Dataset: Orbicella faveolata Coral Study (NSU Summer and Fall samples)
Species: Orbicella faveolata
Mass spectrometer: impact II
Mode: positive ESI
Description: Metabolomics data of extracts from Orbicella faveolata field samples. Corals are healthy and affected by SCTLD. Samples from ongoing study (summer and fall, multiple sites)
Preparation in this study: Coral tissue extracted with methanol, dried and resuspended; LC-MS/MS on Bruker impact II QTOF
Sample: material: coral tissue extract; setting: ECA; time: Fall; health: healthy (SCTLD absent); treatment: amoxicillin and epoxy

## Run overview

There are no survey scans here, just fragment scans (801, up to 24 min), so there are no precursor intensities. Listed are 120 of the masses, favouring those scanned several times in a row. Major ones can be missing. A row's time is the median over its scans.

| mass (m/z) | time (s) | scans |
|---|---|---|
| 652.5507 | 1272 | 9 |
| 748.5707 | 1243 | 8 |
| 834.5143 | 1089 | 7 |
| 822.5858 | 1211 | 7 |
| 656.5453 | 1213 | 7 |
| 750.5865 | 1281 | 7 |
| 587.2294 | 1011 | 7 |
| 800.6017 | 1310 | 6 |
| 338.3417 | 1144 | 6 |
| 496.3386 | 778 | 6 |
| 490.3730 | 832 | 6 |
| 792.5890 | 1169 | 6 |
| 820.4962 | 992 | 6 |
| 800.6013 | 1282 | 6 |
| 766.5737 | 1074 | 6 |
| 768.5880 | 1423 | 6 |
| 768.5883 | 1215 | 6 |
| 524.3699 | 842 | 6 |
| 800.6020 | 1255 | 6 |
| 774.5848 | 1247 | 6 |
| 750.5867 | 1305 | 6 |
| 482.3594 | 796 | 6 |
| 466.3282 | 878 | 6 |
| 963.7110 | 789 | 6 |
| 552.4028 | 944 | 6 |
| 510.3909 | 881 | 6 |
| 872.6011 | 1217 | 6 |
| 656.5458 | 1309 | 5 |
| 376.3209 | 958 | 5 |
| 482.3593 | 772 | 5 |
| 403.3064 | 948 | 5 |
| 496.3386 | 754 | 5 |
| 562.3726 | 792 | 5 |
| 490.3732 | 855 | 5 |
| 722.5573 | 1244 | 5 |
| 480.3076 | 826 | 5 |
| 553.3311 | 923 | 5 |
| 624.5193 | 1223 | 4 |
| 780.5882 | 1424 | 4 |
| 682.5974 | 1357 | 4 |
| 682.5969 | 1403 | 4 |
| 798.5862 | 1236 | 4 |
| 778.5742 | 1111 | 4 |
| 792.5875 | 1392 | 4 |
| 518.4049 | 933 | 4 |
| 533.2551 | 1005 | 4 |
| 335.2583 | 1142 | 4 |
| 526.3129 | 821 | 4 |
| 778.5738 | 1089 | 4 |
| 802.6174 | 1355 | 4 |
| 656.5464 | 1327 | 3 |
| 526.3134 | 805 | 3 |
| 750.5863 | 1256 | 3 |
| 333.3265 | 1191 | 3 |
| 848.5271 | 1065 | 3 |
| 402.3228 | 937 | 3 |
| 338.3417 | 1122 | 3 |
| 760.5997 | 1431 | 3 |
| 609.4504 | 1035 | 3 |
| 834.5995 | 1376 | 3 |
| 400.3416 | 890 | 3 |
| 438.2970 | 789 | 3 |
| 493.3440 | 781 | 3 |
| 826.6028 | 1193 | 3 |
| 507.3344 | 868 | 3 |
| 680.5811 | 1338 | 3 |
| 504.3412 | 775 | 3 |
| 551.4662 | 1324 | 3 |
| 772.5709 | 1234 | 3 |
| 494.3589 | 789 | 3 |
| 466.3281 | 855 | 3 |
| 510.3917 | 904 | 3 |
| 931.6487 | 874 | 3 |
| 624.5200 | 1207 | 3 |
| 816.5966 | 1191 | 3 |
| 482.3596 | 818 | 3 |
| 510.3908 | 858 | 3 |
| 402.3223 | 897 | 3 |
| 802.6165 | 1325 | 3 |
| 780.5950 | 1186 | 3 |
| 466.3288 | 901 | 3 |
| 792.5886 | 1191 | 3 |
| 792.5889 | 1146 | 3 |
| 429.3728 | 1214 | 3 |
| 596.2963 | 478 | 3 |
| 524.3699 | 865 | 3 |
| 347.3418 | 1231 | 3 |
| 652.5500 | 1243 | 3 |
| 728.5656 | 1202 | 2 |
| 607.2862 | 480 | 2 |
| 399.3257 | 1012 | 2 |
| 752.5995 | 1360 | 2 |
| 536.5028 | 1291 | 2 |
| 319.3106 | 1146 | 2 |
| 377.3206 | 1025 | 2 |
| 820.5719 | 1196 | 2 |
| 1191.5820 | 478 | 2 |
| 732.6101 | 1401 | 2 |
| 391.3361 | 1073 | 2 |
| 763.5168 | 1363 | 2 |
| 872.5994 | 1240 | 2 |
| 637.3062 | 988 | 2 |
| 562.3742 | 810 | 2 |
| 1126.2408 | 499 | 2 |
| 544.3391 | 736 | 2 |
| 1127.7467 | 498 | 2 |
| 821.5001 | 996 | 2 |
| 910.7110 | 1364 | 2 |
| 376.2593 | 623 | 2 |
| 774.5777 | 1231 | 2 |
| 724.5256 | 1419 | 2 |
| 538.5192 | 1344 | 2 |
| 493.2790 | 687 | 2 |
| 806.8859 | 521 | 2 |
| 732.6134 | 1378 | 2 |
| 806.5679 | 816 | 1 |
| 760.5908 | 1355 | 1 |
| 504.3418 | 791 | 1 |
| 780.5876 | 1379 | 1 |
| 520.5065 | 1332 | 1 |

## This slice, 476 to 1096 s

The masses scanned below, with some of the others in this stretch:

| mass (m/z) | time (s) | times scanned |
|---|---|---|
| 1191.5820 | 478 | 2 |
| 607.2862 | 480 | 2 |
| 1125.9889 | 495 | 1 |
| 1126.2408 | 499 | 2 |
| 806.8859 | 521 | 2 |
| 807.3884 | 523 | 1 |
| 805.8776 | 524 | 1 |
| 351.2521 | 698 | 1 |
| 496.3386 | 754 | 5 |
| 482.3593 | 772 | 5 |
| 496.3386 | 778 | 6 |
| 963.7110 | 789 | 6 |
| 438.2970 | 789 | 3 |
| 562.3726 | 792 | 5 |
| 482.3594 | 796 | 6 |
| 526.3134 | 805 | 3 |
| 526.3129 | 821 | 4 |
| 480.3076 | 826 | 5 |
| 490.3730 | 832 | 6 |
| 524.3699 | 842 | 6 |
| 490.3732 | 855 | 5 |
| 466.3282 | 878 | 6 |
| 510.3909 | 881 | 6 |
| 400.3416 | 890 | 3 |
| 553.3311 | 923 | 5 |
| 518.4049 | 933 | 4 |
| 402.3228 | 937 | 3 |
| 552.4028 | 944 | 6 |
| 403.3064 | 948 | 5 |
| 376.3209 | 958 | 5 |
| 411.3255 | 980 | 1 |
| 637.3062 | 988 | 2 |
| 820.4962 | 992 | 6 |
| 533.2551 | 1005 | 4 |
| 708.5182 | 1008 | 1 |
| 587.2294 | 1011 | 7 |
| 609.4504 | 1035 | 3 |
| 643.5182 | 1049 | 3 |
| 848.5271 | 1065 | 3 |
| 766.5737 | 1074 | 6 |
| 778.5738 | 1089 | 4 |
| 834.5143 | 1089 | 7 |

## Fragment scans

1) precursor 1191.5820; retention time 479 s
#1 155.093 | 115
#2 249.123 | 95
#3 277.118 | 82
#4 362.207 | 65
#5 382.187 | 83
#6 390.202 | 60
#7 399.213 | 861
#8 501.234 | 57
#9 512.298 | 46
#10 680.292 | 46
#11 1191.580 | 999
Ion formula probably C60H79N12O14+. (p = 0.57)

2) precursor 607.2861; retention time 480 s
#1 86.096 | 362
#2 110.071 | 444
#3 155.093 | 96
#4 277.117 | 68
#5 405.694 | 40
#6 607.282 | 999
Small ions: 110.071 C5H8N3+, 86.096 C5H12N+.

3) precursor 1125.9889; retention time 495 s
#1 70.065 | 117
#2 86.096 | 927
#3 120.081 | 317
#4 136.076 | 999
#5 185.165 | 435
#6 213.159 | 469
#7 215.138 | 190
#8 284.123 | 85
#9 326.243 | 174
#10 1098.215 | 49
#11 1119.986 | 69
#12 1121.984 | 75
Small ions: 136.076 C8H10NO+, 120.081 C8H10N+, 86.096 C5H12N+, 70.065 C4H8N+.

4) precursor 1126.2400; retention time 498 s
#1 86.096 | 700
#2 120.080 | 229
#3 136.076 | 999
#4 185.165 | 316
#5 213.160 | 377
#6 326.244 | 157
Small ions: 136.076 C8H10NO+, 120.080 C8H10N+, 86.096 C5H12N+.

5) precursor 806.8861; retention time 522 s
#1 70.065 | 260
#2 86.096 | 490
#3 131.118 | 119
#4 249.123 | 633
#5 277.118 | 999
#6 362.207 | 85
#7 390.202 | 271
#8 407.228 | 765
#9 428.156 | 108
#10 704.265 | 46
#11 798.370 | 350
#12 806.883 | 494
Small ions: 131.118 C6H15N2O+, 86.096 C5H12N+, 70.065 C4H8N+.

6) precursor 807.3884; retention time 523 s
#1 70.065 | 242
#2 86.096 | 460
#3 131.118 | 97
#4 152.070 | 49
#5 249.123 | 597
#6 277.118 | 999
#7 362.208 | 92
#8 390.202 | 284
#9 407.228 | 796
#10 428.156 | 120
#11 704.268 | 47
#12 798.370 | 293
Small ions: 131.118 C6H15N2O+, 86.096 C5H12N+, 70.065 C4H8N+.

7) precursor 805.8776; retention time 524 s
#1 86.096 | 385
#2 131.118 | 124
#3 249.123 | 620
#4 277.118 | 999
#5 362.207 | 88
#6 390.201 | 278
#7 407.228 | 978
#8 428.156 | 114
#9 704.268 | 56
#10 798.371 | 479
Small ions: 131.118 C6H15N2O+, 86.096 C5H12N+.

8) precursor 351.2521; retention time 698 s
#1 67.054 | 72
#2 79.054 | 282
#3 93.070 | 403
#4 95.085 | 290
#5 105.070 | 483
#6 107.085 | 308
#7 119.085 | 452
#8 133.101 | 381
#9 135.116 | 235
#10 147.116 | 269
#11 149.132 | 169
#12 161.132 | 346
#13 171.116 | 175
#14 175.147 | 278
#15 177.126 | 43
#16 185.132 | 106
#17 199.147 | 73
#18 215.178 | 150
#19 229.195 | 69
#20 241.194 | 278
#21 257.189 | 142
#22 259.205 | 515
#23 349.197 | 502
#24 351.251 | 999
C21H35O4+; most likely C21H34O4 as [M+H]+. No structure assigned. (p = 0.82)

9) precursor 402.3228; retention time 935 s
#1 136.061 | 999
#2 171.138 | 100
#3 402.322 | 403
C23H40N5O+; most likely C23H39N5O as [M+H]+. No structure assigned. This scan alone may not settle the call. (p = 0.81).
Chance of each structure for C23H39N5O [M+H]+: CCCCCCCCCCCCCCCCCC(=O)Nc1ncnc2nc[nH]c12 (in silico): 15% | something else: 85%

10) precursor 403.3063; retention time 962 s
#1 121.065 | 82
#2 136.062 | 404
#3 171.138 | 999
C22H43O6+; most likely C22H42O6 as [M+H]+. No structure assigned. This scan alone may not settle the call. (p = 0.73).
Chance of each structure for C22H42O6 [M+H]+: Triethylene glycol bis(2-ethylhexanoate), CCCCC(CC)C(=O)OCCOCCOCCOC(=O)C(CC)CCCC: 24% | CCCCC(CC)C(=O)OC(C)OCCOC(C)OC(=O)C(CC)CCCC: 3% | something else: 73%

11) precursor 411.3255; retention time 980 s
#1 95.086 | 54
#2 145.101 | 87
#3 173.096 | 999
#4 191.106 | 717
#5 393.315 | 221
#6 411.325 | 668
Composition C28H43O2+; not identified further. (p = 1.00). Class: Steroids and steroid derivatives.
Chance of each structure: Ergosterol peroxide, CC(C)C(C)C=CC(C)C1CCC2C1(C)CCC1C23C=CC2(CC(O)CCC12C)OO3 as [M+H-H2O]+: 26% | C=C(CCC(C)C1CCC2C3=C(CCC21C)C1(C)CCC(O)CC1=CC3=O)C(C)C as [M+H]+ (in silico): 12% | something else: 62%

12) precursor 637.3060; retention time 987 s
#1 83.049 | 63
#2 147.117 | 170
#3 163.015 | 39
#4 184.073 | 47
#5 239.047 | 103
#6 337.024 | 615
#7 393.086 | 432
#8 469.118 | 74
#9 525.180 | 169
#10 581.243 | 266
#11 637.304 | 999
[M+H]+ of C33H50O8P2; best candidate, uncertain: CC(C)(C)c1ccc(OP2(=O)OCC3(CO2)COP(=O)(Oc2ccc(C(C)(C)C)cc2C(C)(C)C)OC3)c(C(C)(C)C)c1. (p = 0.64).
Chance of each structure for C33H50O8P2 [M+H]+: CC(C)(C)c1ccc(OP2(=O)OCC3(CO2)COP(=O)(Oc2ccc(C(C)(C)C)cc2C(C)(C)C)OC3)c(C(C)(C)C)c1: 64% | something else: 36%

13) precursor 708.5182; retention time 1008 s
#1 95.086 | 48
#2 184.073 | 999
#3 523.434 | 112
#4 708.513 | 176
Fragments: 523.434 C32H59O5+, 95.086 C7H11+. Ion formula probably C37H75NO9P+. (p = 0.77). Class: Glycerophospholipids.
Chance of each structure for C37H75NO9P [M]+: CCCCCCCCCCCCCCCC(=O)OCC(COP(=O)(O)OCC[N+](C)(C)C)OC(=O)CCCCCCCCCCCOC: 9% | something else: 91%

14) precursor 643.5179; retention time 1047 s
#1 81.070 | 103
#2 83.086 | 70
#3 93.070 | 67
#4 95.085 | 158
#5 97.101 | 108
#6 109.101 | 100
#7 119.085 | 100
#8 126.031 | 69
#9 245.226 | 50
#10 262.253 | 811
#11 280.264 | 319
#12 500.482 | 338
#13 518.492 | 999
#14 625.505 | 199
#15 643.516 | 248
C36H72N2O5P+; most likely C36H71N2O5P as [M+H]+. No structure assigned. (p = 0.73).
Chance of each structure for C36H71N2O5P [M+H]+: CCCCCCCCCC=CCCC=CC(O)C(COP(=O)(O)CCN)NC(=O)CCCCCCCCCCCCCCC: 57% | something else: 43%

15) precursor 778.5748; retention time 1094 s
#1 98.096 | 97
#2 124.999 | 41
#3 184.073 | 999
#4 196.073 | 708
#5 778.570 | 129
Ion formula probably C45H81NO7P+. (p = 0.77)

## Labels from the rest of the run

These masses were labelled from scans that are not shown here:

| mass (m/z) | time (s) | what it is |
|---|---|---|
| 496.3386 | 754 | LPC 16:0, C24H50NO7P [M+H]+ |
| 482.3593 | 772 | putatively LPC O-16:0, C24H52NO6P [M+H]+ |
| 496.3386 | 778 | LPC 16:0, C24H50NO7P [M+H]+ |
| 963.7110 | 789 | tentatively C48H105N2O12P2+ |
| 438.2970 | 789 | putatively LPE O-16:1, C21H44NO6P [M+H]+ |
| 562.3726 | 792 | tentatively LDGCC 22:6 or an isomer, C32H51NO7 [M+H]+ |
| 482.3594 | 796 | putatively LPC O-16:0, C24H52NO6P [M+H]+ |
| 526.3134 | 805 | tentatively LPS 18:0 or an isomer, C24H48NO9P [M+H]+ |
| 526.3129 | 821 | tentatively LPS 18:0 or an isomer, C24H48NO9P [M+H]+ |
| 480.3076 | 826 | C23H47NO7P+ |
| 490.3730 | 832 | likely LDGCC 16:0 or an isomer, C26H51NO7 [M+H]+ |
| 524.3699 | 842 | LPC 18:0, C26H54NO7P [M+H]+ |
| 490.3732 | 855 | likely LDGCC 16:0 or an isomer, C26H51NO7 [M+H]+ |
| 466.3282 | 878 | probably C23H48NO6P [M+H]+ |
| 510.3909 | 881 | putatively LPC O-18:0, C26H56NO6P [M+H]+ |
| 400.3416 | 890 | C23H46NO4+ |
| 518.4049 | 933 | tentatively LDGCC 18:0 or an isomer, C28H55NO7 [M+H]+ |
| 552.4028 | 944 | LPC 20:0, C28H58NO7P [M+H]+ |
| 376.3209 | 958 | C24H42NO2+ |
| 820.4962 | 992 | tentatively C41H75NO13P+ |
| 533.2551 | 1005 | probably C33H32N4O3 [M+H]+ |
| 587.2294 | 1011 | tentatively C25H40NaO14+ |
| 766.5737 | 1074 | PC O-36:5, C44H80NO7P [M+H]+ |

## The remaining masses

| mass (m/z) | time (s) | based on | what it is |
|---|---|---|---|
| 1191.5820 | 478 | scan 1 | tentatively C60H79N12O14+ |
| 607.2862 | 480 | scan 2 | unassigned |
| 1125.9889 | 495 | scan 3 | unassigned |
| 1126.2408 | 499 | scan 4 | unassigned |
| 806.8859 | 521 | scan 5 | unassigned |
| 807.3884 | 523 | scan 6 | unassigned |
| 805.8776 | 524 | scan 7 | unassigned |
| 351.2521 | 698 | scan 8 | probably C21H34O4 [M+H]+ |
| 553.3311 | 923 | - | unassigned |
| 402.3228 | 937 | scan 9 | probably C23H39N5O [M+H]+ |
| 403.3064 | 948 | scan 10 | probably C22H42O6 [M+H]+ |
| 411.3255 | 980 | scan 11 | C28H43O2+ |
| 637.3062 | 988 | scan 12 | tentatively CC(C)(C)c1ccc(OP2(=O)OCC3(CO2)COP(=O)(Oc2ccc(C(C)(C)C)cc2C(C)(C)C)OC3)c(C(C)(C)C)c1, C33H50O8P2 [M+H]+, usually a lab contaminant |
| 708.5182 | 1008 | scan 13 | tentatively C37H75NO9P+ |
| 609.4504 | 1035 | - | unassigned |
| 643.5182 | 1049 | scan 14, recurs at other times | probably C36H71N2O5P [M+H]+ (perhaps background, or a peak's tail) |
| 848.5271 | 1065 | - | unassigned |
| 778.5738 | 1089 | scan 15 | tentatively C45H81NO7P+ |
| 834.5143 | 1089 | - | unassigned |